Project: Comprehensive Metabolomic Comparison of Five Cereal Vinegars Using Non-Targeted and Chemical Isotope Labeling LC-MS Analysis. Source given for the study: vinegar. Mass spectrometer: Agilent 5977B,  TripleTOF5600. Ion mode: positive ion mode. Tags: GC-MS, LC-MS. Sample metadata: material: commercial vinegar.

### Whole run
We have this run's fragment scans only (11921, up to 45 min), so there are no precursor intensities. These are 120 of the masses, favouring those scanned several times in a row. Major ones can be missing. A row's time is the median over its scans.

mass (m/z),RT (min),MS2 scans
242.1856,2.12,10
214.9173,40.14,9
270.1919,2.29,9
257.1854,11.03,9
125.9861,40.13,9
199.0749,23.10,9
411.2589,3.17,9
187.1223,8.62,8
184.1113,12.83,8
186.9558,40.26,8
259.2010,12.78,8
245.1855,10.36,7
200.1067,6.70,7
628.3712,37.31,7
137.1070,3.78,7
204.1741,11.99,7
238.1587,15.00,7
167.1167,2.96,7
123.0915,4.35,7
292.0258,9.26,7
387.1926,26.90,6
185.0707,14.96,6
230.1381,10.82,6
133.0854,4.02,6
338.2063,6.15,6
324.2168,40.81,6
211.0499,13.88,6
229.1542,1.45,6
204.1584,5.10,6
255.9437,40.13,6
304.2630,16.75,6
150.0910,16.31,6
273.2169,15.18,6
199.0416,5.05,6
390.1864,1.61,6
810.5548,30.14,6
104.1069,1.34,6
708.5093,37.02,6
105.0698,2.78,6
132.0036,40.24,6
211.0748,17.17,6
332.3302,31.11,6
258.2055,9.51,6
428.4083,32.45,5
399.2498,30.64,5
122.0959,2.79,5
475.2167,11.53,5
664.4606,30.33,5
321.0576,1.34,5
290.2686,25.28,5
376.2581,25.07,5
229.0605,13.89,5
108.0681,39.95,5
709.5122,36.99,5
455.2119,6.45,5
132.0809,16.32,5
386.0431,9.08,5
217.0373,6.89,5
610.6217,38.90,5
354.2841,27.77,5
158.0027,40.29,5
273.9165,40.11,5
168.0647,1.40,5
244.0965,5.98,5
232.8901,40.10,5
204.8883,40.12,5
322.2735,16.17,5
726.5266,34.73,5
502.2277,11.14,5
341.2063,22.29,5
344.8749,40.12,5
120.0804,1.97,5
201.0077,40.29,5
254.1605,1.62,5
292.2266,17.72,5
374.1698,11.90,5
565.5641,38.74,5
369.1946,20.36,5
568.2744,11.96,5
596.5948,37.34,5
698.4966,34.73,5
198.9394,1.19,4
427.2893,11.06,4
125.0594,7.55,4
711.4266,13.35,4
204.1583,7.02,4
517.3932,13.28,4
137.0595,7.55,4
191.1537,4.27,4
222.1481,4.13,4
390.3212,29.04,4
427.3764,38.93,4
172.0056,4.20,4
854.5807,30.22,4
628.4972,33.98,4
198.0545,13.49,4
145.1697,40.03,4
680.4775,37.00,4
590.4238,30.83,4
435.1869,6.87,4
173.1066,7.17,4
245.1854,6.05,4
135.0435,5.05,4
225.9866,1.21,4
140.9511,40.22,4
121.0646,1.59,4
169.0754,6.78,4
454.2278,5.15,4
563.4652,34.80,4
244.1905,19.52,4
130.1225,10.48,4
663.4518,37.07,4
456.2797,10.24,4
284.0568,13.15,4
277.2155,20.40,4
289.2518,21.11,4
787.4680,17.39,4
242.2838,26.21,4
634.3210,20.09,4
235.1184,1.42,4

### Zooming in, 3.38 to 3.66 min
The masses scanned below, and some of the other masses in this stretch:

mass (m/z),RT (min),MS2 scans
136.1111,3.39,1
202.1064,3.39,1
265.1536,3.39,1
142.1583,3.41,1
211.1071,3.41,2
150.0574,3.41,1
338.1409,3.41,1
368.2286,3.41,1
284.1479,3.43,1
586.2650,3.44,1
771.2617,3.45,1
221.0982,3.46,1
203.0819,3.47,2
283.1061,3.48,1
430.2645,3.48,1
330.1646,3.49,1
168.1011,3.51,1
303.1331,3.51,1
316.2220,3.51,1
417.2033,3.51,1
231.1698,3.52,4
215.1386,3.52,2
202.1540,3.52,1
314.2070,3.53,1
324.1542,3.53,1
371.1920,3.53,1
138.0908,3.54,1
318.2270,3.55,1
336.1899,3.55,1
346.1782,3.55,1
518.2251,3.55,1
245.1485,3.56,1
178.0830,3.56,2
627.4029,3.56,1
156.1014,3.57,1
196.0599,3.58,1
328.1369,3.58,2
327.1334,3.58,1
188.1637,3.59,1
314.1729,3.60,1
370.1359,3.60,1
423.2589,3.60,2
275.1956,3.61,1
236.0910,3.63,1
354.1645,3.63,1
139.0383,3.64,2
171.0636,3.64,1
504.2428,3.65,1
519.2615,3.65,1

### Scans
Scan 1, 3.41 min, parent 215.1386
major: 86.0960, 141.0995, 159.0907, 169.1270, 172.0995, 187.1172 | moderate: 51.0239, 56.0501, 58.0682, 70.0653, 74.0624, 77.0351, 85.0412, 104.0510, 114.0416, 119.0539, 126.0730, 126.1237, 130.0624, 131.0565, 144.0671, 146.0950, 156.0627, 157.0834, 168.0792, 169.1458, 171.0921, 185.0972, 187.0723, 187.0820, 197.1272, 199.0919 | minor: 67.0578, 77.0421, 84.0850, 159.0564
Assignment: Losses from the precursor: C5H7NO3 to 86.0960. Small ions: 86.0960 C5H12N+, 70.0653 C4H8N+, 56.0501 C3H6N+, 51.0239 C4H3+. Often a marker: 86.0960 (leucine or isoleucine immonium), 70.0653 (proline immonium); isomers are possible.

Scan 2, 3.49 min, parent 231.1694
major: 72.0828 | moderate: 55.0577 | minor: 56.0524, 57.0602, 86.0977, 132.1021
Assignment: Tentative composition C11H23N2O3+. The call may need more than this one scan. Much of the strong signal is not assigned to this ion.

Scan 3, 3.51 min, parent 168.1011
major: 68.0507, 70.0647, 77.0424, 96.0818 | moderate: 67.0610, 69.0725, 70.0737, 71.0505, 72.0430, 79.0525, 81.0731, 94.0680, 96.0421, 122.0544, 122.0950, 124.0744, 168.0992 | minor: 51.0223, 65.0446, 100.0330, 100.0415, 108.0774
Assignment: Likely formula C9H13NO2 ([M+H]+, ion C9H14NO2+).

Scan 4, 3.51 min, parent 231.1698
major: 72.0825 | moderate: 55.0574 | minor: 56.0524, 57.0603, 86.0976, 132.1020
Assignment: Tentative composition C11H23N2O3+. The call may need more than this one scan. Much of the strong signal is not assigned to this ion.

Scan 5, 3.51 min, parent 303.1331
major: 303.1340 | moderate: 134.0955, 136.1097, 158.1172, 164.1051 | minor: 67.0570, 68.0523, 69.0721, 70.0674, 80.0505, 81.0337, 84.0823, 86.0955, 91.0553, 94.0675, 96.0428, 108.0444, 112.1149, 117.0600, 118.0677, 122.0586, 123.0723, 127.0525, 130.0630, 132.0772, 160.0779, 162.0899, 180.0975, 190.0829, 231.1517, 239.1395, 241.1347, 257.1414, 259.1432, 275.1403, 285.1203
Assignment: Losses from the precursor: CO to 275.1403, CO2 to 259.1432. Tentative formulas, best first: C16H19N2O4+, score 0.83. Top candidate: [M+H]+ of C16H18N2O4. Assuming C16H19N2O4+: assigned product ions: 275.1403 C15H19N2O3+, 259.1432 C15H19N2O2+, 241.1347 C15H17N2O+, 134.0955 C9H12N+, 108.0444 C6H6NO+, 91.0553 C7H7+, 86.0955 C5H12N+, 81.0337 C5H5O+, 80.0505 C5H6N+.

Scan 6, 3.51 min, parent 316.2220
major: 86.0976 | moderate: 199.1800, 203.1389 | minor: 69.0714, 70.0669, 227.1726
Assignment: Likely formula C15H29N3O4 ([M+H]+, ion C15H30N3O4+). (p = 0.99). Class: Polypeptides.
Structure candidates for C15H29N3O4 [M+H]+, most likely first: Ile-Ile-Ala, CCC(C)C(N)C(=O)NC(C(=O)NC(C)C(=O)O)C(C)CC, p=4% | Leu-Leu-Ala, CC(C)CC(N)C(=O)NC(CC(C)C)C(=O)NC(C)C(=O)O, p=4% | Ile-Leu-Ala, CCC(C)C(N)C(=O)NC(CC(C)C)C(=O)NC(C)C(=O)O, p=4% | Leu-Ile-Ala, CCC(C)C(NC(=O)C(N)CC(C)C)C(=O)NC(C)C(=O)O, p=4% | none of these, p=84%
Annotated peaks: 86.0976 C5H12N+ | 199.1800 C11H23N2O+ | 203.1389 C9H19N2O3+

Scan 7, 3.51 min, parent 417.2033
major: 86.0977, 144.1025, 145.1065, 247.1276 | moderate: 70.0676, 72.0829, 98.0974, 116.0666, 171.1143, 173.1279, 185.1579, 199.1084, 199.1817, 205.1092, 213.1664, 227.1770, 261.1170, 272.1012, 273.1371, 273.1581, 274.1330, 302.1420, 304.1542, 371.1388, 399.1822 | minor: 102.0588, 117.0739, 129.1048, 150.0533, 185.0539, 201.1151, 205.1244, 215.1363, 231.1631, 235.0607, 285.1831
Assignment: Small ions: 144.1025 C7H14NO2+, 98.0974 C6H12N+.

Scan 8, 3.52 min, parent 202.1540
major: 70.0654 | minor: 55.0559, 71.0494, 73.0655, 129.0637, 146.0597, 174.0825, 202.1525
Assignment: Small ions: 73.0655 C4H9O+, 70.0654 C4H8N+. Often a marker: 70.0654 (proline immonium); isomers are possible. Tentative formulas, best first: C9H20N3O2+, score 0.11.

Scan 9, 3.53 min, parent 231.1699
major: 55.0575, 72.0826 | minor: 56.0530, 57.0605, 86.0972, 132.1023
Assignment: Tentative composition C11H23N2O3+. The call may need more than this one scan. Much of the strong signal is not assigned to this ion.

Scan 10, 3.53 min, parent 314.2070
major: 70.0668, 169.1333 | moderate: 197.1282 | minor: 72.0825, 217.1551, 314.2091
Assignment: Tentative composition C15H28N3O4+. The call may need more than this one scan. Much of the strong signal is not assigned to this ion.

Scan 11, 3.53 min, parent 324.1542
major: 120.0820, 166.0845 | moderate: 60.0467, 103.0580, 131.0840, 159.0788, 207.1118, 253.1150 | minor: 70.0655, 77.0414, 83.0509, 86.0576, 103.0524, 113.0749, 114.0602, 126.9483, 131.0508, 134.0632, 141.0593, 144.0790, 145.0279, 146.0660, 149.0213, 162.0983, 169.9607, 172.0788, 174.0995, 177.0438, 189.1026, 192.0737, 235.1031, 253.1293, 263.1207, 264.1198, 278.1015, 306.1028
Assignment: [M+H]+ of C15H21N3O5; probably Ala-Ser-Phe, CC(N)C(=O)NC(CO)C(=O)NC(Cc1ccccc1)C(=O)O or a near isomer. (p = 0.73).
Annotated peaks: 70.0655 C4H8N+ | 120.0820 C8H10N+ | 159.0788 C9H9N3+• | 189.1026 C11H13N2O+ | 207.1118 C11H15N2O2+ | 253.1293 C13H19NO4+• | 278.1015 C14H16NO5+

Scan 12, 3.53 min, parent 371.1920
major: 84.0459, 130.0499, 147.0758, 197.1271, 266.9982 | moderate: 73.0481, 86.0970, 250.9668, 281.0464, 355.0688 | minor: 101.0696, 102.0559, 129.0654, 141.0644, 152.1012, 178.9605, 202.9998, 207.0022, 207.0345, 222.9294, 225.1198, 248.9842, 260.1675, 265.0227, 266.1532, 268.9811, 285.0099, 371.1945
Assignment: Likely formula C16H26N4O6 ([M+H]+, ion C16H27N4O6+).

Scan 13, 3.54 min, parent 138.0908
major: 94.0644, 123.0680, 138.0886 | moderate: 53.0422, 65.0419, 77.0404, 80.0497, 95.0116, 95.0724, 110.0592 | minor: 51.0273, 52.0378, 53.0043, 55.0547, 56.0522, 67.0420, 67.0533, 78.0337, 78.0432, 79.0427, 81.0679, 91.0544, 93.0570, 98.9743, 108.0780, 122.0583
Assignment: Losses from the precursor: C2H4 to 110.0592. Small ions: 91.0544 C7H7+, 80.0497 C5H6N+, 78.0337 C5H4N+, 55.0547 C4H7+.

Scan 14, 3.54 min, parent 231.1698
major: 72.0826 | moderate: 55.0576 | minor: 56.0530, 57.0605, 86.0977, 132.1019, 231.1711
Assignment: Tentative composition C11H23N2O3+. The call may need more than this one scan. Much of the strong signal is not assigned to this ion.

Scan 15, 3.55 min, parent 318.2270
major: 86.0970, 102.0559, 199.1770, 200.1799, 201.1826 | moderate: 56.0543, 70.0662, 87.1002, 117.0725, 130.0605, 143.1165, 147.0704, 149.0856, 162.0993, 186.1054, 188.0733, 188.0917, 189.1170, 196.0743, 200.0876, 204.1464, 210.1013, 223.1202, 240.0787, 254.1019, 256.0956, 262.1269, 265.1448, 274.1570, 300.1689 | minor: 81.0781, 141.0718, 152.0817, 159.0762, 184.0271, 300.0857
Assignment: Small ions: 102.0559 C4H8NO2+, 86.0970 C5H12N+, 70.0662 C4H8N+. Often a marker: 86.0970 (leucine or isoleucine immonium), 70.0662 (proline immonium); isomers are possible.

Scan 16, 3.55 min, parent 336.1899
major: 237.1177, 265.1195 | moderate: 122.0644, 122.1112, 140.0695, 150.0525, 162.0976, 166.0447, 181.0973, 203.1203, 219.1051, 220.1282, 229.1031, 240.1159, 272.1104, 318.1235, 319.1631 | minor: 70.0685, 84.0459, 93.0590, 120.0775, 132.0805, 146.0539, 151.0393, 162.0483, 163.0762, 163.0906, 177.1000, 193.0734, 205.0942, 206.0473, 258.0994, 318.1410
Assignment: Tentative composition C18H22N7+. The call may need more than this one scan.

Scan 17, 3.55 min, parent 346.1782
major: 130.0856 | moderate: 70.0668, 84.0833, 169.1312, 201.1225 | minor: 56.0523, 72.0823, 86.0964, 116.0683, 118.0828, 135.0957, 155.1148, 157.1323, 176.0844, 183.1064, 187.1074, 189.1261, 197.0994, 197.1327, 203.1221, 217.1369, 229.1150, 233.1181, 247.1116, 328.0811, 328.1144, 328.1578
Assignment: Likely formula C15H27N3O4S ([M+H]+, ion C15H28N3O4S+). (p = 0.88). Class: Carboxylic acids and derivatives. A better scan would help confirm this.
Structure candidates for C15H27N3O4S [M+H]+, most likely first: Pro-Val-Met, CSCCC(NC(=O)C(NC(=O)C1CCCN1)C(C)C)C(=O)O, p=33% | none of these, p=67%
Annotated peaks: 86.0964 C5H12N+ | 130.0856 C6H12NO2+ | 135.0957 C5H15N2S+ | 176.0844 C6H14N3OS+ | 187.1074 C8H15N2O3+ | 197.0994 C11H17OS+ | 201.1225 C9H17N2O3+ | 203.1221 C9H19N2OS+ | 217.1369 C10H21N2OS+ | 233.1181 C14H17O3+ | 247.1116 C10H19N2O3S+

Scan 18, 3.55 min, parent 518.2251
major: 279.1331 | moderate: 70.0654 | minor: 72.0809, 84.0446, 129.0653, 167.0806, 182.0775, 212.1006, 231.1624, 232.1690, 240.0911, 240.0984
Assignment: The ion is C24H32N5O8+. (p = 0.95).
Annotated peaks: 70.0654 C4H8N+ | 72.0809 C4H10N+ | 84.0446 C4H6NO+ | 129.0653 C5H9N2O2+ | 182.0775 C4H12N3O5+ | 232.1690 C15H22NO+ | 240.0984 C10H14N3O4+ | 279.1331 C14H19N2O4+

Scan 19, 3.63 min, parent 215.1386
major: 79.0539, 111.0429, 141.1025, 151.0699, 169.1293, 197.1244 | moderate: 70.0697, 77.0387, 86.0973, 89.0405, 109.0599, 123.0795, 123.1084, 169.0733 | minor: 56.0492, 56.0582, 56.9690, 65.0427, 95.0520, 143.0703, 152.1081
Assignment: Losses from the precursor: C5H7NO3 to 86.0973. Small ions: 152.1081 C9H14NO+, 86.0973 C5H12N+, 79.0539 C6H7+, 56.0492 C3H6N+. Often a marker: 86.0973 (leucine or isoleucine immonium); isomers are possible.

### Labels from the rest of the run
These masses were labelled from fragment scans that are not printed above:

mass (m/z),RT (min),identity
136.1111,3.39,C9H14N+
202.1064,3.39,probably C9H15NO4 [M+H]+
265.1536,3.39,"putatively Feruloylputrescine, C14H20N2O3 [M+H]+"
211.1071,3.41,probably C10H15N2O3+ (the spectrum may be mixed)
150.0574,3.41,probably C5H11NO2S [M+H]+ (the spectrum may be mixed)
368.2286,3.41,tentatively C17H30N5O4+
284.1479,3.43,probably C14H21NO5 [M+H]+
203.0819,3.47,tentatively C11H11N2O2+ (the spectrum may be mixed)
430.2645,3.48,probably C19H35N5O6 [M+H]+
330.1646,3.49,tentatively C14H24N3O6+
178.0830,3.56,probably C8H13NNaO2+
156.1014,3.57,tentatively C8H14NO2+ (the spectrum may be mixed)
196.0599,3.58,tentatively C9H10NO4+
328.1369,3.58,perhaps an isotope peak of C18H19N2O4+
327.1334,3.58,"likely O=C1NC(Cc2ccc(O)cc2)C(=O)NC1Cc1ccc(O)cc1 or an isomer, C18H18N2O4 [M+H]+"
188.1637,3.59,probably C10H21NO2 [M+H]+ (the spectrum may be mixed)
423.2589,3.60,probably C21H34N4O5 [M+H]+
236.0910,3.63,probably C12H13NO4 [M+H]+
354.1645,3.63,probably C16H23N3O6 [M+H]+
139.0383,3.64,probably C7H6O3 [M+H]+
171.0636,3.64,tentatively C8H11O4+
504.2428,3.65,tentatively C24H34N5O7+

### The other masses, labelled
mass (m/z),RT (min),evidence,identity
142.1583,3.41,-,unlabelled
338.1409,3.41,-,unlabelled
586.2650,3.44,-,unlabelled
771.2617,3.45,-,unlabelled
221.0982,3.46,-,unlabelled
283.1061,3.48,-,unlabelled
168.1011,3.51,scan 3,probably C9H13NO2 [M+H]+
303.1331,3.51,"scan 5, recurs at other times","unlabelled (perhaps background, or a peak's tail)"
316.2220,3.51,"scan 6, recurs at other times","probably C15H29N3O4 [M+H]+ (perhaps background, or a peak's tail)"
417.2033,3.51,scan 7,unlabelled
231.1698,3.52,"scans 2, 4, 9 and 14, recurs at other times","tentatively C11H23N2O3+ (the spectrum may be mixed) (perhaps background, or a peak's tail)"
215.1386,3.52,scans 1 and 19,unlabelled
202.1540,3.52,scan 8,unlabelled
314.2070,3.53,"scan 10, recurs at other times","tentatively C15H28N3O4+ (the spectrum may be mixed) (perhaps background, or a peak's tail)"
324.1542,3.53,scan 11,"likely Ala-Ser-Phe or an isomer, C15H21N3O5 [M+H]+"
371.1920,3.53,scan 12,probably C16H26N4O6 [M+H]+
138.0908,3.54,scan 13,unlabelled
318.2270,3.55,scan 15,unlabelled
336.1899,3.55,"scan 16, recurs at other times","tentatively C18H22N7+ (perhaps background, or a peak's tail)"
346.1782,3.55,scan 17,probably C15H27N3O4S [M+H]+
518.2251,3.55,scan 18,C24H32N5O8+
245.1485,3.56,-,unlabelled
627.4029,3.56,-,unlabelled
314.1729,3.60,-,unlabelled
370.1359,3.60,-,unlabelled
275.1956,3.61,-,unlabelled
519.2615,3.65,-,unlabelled